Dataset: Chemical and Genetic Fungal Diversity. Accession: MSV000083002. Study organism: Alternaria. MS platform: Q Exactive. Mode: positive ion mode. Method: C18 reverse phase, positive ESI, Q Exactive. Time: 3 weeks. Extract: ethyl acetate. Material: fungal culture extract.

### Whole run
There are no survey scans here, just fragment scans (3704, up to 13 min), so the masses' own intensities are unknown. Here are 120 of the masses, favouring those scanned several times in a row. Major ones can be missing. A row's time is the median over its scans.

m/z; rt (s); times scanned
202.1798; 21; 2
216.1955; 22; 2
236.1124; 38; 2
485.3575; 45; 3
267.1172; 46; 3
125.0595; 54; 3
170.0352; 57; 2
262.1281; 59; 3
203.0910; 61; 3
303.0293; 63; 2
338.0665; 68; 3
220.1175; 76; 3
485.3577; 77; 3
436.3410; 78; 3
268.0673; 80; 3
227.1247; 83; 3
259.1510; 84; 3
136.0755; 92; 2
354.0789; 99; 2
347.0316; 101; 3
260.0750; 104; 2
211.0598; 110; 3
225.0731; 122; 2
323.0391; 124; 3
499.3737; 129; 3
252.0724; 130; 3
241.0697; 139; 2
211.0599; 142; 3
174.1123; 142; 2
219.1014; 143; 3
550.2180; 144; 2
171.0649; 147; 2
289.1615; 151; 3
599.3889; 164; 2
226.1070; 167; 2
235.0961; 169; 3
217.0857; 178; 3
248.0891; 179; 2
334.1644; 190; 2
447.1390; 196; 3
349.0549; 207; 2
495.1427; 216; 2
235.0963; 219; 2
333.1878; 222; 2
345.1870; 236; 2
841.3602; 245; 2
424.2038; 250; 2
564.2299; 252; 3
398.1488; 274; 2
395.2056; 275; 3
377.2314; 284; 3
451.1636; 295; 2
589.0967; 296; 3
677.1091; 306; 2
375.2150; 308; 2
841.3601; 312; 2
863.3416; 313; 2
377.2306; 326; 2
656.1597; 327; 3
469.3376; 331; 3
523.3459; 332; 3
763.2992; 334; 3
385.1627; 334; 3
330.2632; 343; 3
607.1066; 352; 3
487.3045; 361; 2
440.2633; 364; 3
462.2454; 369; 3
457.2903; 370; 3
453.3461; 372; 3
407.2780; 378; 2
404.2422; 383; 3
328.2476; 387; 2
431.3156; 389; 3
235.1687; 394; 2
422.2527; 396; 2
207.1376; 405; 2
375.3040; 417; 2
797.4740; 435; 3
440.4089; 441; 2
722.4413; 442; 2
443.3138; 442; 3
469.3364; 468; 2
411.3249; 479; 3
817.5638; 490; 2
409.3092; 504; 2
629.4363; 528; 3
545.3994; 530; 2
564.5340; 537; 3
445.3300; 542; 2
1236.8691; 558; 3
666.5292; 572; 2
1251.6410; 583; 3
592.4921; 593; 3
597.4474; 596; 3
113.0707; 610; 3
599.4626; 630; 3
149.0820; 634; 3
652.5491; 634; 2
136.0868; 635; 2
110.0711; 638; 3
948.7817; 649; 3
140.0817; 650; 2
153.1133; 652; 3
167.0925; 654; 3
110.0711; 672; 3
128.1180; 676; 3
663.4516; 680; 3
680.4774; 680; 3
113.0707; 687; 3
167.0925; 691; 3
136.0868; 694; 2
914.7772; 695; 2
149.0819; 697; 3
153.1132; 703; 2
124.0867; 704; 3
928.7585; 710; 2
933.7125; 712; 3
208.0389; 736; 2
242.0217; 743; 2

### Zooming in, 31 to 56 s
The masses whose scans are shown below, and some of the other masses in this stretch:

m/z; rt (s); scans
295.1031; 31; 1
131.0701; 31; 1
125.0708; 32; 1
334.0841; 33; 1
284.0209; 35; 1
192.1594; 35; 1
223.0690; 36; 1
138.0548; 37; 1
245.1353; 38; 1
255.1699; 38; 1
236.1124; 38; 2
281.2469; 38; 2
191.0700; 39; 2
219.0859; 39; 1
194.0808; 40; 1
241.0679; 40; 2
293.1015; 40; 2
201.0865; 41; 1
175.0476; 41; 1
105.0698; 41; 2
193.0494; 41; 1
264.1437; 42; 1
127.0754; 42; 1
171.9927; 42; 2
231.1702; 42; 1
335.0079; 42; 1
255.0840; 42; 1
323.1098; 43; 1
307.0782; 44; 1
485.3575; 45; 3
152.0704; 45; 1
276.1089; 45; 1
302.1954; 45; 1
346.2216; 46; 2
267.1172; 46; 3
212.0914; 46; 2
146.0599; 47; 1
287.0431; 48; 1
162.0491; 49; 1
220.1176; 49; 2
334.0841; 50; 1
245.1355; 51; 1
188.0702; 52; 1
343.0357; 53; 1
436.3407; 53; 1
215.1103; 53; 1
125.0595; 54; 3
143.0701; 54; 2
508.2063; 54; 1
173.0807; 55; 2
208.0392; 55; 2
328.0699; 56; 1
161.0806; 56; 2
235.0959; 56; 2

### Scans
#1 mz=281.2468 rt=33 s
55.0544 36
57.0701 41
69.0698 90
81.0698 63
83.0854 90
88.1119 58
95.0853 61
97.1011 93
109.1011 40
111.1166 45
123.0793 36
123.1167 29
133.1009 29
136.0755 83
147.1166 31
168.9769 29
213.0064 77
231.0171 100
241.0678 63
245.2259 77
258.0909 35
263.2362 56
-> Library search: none. Formula: undetermined. Precursor loses H2O to 263.2362, 2 H2O to 245.2259. Small ions: 123.1167 C9H15+, 111.1166 C8H15+, 109.1011 C8H13+, 97.1011 C7H13+, 95.0853 C7H11+, 88.1119 C5H14N+, 83.0854 C6H11+, 81.0698 C6H9+, 69.0698 C5H9+, 57.0701 C4H9+, 55.0544 C4H7+.

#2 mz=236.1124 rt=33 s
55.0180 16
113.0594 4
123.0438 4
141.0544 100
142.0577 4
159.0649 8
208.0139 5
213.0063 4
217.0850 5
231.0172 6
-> Ion C9H18NO6+, likely [M+NH4]+ of C9H14O6; structure open.
Peak formulas, by exact mass:
55.0180: C3H3O+
113.0594: C6H9O2+
123.0438: C7H7O2+
141.0544: C7H9O3+
159.0649: C7H11O4+

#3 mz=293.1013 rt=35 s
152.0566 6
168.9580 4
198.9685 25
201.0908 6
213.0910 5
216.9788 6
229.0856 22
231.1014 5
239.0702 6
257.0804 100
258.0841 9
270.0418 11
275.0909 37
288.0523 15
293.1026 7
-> [M+H]+ of C15H16O6, probably Altenuene, COc1cc(O)c2c(c1)C1=CC(O)C(O)CC1(C)OC2=O.
Peak formulas, by exact mass:
201.0908: C13H13O2+
213.0910: C14H13O2+
229.0856: C14H13O3+
231.1014: C14H15O3+
239.0702: C15H11O3+
257.0804: C15H13O4+
275.0909: C15H15O5+
293.1026: C15H17O6+ precursor
Candidates for C15H16O6 [M+H]+, with the chance of each:
Altenuene, COc1cc(O)c2c(c1)C1=CC(O)C(O)CC1(C)OC2=O 0.88
not listed 0.12

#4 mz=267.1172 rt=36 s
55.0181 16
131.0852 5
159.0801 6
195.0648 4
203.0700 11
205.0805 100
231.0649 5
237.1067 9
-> Best ion formula, uncertain: C8H16N6NaO3+. Another ion of the same compound would help confirm this.
Peak formulas, by exact mass:
55.0181: C3H3O+
205.0805: C6H10N6NaO+
237.1067: C7H14N6NaO2+

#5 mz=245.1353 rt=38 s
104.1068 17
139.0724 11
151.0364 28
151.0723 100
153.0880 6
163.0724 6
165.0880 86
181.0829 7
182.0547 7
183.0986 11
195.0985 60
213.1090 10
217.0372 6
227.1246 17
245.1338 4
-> Best ion formula, uncertain: C8H17N6O3+.
Peak formulas, by exact mass:
104.1068: C5H14NO+
151.0364: C6H5N3O2+•
163.0724: C6H7N6+
165.0880: C6H9N6+
181.0829: C6H9N6O+
183.0986: C6H11N6O+
195.0985: C7H11N6O+
213.1090: C7H13N6O2+
227.1246: C8H15N6O2+
245.1338: C8H17N6O3+ precursor

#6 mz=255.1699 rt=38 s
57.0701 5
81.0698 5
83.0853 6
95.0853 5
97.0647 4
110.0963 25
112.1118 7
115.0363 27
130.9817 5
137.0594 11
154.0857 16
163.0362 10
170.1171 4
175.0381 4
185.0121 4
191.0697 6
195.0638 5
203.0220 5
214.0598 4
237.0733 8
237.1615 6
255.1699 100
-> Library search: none. Formula: undetermined. Small ions: 170.1171 C9H16NO2+, 154.0857 C8H12NO2+, 112.1118 C7H14N+, 110.0963 C7H12N+, 97.0647 C6H9O+, 95.0853 C7H11+, 83.0853 C6H11+, 81.0698 C6H9+, 57.0701 C4H9+.

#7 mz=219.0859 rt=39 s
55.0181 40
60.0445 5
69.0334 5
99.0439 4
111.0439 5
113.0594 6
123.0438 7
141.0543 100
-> Comes out with scan 2, and the two masses fit one molecule, C9H14O6, as [M+NH4]+ there and [M+H]+ here. So this ion is probably C9H15O6+.
Peak formulas, by exact mass:
55.0181: C3H3O+
69.0334: C4H5O+
99.0439: C5H7O2+
111.0439: C6H7O2+
113.0594: C6H9O2+
123.0438: C7H7O2+
141.0543: C7H9O3+

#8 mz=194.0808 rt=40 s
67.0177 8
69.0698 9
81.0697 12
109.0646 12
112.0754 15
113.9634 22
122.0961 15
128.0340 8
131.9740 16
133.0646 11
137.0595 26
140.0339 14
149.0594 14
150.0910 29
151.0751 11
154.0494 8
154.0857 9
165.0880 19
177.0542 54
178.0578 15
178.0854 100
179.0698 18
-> Ion formula C10H12NO3+; adduct and structure open. A better scan would help confirm this.
Peak formulas, by exact mass:
67.0177: C4H3O+
69.0698: C5H9+
81.0697: C6H9+
109.0646: C7H9O+
112.0754: C6H10NO+
122.0961: C8H12N+
128.0340: C5H6NO3+
133.0646: C9H9O+
137.0595: C8H9O2+
140.0339: C6H6NO3+
149.0594: C9H9O2+
150.0910: C9H12NO+
151.0751: C9H11O2+
154.0494: C7H8NO3+
177.0542: C10H9O3+

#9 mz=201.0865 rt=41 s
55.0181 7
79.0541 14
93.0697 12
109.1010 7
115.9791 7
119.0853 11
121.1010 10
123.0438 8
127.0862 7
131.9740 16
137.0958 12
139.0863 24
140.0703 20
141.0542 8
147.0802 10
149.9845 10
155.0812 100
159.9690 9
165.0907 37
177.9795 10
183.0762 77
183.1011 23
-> Ion C8H13N2O4+, likely [M+H]+ of C8H12N2O4; structure open.
Peak formulas, by exact mass:
55.0181: C3H3O+
79.0541: C6H7+
93.0697: C7H9+
123.0438: C7H7O2+
127.0862: C6H11N2O+
139.0863: C7H11N2O+
140.0703: C7H10NO2+
141.0542: C7H9O3+
155.0812: C7H11N2O2+
183.0762: C8H11N2O3+

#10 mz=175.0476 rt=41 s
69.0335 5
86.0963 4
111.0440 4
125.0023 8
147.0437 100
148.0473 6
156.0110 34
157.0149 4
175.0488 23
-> Ion formula C7H8N2NaO2+; adduct and structure open. Another ion of the same compound would help confirm this. Some main peaks are unassigned, so the spectrum may be mixed.

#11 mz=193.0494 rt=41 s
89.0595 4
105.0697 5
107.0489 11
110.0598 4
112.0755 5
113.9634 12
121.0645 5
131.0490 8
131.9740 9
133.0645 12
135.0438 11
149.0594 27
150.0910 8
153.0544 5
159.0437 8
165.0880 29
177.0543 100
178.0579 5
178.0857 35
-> Best ion formula, uncertain: C10H9O4+. A better scan would help confirm this.

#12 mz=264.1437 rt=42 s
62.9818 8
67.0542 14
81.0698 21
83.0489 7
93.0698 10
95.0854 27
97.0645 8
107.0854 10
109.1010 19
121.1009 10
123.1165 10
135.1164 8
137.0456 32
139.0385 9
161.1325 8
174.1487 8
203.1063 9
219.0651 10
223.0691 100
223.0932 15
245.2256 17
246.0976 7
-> Best ion formula, uncertain: C11H22NO6+. Another ion of the same compound would help confirm this.

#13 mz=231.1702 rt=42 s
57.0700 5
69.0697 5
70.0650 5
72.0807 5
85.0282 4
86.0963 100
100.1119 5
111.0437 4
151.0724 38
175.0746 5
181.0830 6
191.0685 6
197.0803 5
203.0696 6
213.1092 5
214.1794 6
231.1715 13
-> Ion C11H23N2O3+, likely [M+H]+ of C11H22N2O3; structure open.
Peak formulas, by exact mass:
57.0700: C4H9+
69.0697: C5H9+
70.0650: C4H8N+
72.0807: C4H10N+
85.0282: C4H5O2+
86.0963: C5H12N+
100.1119: C6H14N+
111.0437: C6H7O2+
231.1715: C11H23N2O3+ precursor
Candidates for C11H22N2O3 [M+H]+, with the chance of each:
H-Ile-Val-OH, CCC(C)C(N)C(=O)NC(C(=O)O)C(C)C 0.06
Leucylvaline, CC(C)CC(N)C(=O)NC(C(=O)O)C(C)C 0.04
not listed 0.90

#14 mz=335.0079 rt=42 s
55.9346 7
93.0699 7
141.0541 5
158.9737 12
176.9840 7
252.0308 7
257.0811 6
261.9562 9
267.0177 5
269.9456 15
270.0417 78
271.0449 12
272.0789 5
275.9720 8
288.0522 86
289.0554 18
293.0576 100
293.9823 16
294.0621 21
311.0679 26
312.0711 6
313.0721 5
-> Reads as iron adduct ion (FeC10H16N2O5Cl+).

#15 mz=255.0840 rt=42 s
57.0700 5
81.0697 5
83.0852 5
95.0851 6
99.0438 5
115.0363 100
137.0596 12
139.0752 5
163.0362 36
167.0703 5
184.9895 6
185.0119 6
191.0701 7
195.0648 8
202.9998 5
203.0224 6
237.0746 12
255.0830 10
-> Best ion formula, uncertain: C10H16NaO6+. Another ion of the same compound would help confirm this.
Peak formulas, by exact mass:
57.0700: C4H9+
81.0697: C6H9+
83.0852: C6H11+
95.0851: C7H11+
99.0438: C5H7O2+
115.0363: C3H8NaO3+
137.0596: C8H9O2+
139.0752: C8H11O2+
163.0362: C7H8NaO3+
167.0703: C9H11O3+
195.0648: C10H11O4+
255.0830: C10H16NaO6+ precursor

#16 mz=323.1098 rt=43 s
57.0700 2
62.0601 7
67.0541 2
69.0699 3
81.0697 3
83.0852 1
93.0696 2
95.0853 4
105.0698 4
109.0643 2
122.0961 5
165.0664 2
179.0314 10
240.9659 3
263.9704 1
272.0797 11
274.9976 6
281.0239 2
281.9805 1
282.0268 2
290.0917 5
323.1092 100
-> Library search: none. Formula: undetermined. Small ions: 122.0961 C8H12N+, 109.0643 C7H9O+, 105.0698 C8H9+, 95.0853 C7H11+, 93.0696 C7H9+, 83.0852 C6H11+, 81.0697 C6H9+, 69.0699 C5H9+, 67.0541 C5H7+, 62.0601 C2H8NO+, 57.0700 C4H9+.

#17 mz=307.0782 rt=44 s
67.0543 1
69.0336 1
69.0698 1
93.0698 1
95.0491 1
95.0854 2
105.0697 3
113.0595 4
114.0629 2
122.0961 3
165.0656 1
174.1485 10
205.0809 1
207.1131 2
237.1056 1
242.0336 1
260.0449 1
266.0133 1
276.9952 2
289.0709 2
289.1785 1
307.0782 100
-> Best ion formula, uncertain: C13H16NaO7+. Another ion of the same compound would help confirm this.

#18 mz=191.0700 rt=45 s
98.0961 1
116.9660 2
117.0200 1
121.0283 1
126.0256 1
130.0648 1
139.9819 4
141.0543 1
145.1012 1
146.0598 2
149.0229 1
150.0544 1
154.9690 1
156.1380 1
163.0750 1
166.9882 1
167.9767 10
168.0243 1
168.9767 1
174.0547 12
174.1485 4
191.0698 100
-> Best ion formula, uncertain: C11H11O3+. A better scan would help confirm this.

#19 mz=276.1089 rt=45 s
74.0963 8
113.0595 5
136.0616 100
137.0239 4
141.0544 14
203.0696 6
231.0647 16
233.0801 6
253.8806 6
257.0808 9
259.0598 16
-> Best ion formula, uncertain: C12H14N5O3+.
Peak formulas, by exact mass:
113.0595: C6H9O2+
136.0616: C5H6N5+
137.0239: C7H5O3+
141.0544: C7H9O3+

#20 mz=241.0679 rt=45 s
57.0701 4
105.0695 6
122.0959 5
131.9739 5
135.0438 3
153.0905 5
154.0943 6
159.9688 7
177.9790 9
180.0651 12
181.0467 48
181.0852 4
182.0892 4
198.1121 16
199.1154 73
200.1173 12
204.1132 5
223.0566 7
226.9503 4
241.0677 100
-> Comes out with scan 2, and the two masses fit one molecule, C9H14O6, as [M+NH4]+ there and [M+Na]+ here. So this ion is probably C9H14NaO6+.

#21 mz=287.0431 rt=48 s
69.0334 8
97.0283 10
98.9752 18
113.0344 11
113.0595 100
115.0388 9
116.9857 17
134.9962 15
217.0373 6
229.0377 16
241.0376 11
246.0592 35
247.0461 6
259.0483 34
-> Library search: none. Formula: undetermined. Precursor loses CO to 259.0483, CH2O2 to 241.0376. Small ions: 115.0388 C5H7O3+, 113.0595 C6H9O2+, 113.0344 C4H5N2O2+, 97.0283 C5H5O2+, 69.0334 C4H5O+.

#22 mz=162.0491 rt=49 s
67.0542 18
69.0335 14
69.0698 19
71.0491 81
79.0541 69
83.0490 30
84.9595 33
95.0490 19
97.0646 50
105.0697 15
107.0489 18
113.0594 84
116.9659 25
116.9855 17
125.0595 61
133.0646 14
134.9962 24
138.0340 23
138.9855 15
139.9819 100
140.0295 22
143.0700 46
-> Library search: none. Formula: undetermined.

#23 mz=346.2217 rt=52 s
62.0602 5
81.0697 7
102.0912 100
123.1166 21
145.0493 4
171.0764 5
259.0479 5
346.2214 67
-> Ion C17H32NO6+, likely [M+H]+ of C17H31NO6; structure open.
Peak formulas, by exact mass:
62.0602: C2H8NO+
81.0697: C6H9+
102.0912: C5H12NO+
123.1166: C9H15+
145.0493: C6H9O4+
346.2214: C17H32NO6+ precursor
Candidates for C17H31NO6 [M+H]+, with the chance of each:
CC1(C)CC(OC(=O)CCC(=O)OCCO)CC(C)(C)N1CCO (in silico) 0.16
CC1(C)CC(OCCOC(=O)CCC(=O)O)CC(C)(C)N1CCO (in silico) 0.05
not listed 0.79

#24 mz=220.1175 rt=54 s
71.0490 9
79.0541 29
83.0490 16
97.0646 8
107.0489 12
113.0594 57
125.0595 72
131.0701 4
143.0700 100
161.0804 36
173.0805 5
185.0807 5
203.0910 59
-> Ion formula C9H18NO5+; adduct and structure open.
Peak formulas, by exact mass:
71.0490: C4H7O+
79.0541: C6H7+
83.0490: C5H7O+
97.0646: C6H9O+
107.0489: C7H7O+
113.0594: C6H9O2+
125.0595: C7H9O2+
131.0701: C6H11O3+
143.0700: C7H11O3+
161.0804: C7H13O4+
173.0805: C8H13O4+
185.0807: C9H13O4+
203.0910: C9H15O5+

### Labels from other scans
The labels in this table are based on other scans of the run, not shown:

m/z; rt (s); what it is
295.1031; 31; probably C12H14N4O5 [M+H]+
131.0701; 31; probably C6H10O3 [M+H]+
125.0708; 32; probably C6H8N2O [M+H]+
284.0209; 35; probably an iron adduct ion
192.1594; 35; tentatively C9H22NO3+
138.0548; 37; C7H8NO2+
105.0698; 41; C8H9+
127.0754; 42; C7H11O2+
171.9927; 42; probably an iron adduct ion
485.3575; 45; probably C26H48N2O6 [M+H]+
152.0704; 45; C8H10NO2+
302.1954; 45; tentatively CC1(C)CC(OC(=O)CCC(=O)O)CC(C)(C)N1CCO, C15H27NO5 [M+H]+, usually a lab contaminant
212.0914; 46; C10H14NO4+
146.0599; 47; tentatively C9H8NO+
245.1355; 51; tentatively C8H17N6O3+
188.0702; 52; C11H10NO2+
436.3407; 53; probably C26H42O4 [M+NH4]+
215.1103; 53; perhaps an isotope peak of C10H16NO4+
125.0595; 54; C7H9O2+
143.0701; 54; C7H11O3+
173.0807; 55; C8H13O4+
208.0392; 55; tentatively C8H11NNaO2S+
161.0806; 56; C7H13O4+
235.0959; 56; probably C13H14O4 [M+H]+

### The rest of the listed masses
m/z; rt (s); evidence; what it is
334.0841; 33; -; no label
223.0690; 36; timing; probably [M+Na]+ of the molecule that gives 201.0865 (C8H12N2O4)
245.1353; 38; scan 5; tentatively C8H17N6O3+
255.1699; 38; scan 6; no label
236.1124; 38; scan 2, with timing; probably [M+NH4]+ of the molecule that gives 219.0859 (C9H14O6)
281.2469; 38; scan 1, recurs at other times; no label (perhaps background, or a peak's tail)
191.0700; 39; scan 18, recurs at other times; tentatively C11H11O3+ (perhaps background, or a peak's tail)
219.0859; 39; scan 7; probably C9H14O6 [M+H]+
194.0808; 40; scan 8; probably C10H12NO3+
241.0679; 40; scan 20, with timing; probably [M+Na]+ of the molecule that gives 219.0859 (C9H14O6)
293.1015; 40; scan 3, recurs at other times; likely Altenuene, C15H16O6 [M+H]+ (perhaps background, or a peak's tail)
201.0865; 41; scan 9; probably C8H12N2O4 [M+H]+
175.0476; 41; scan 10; probably C7H8N2NaO2+ (the spectrum may be mixed)
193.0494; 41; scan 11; tentatively C10H9O4+
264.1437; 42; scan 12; tentatively C11H22NO6+
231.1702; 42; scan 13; probably C11H22N2O3 [M+H]+
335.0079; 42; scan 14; probably an iron adduct ion
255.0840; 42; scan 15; tentatively C10H16NaO6+
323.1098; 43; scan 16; no label
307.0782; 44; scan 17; tentatively C13H16NaO7+
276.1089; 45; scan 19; tentatively C12H14N5O3+
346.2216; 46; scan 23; probably C17H31NO6 [M+H]+
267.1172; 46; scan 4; tentatively C8H16N6NaO3+
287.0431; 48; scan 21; no label
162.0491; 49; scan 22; no label
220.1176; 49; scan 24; C9H18NO5+
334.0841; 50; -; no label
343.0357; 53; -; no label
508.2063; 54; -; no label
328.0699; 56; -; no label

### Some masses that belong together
- At 39 s, 3 masses probably come from one molecule, C9H14O6: 219.0859 [M+H]+, 241.0679 [M+Na]+ and 236.1124 [M+NH4]+.
- At 41 s, 2 masses probably come from one molecule, C8H12N2O4: 201.0865 [M+H]+ and 223.0690 [M+Na]+.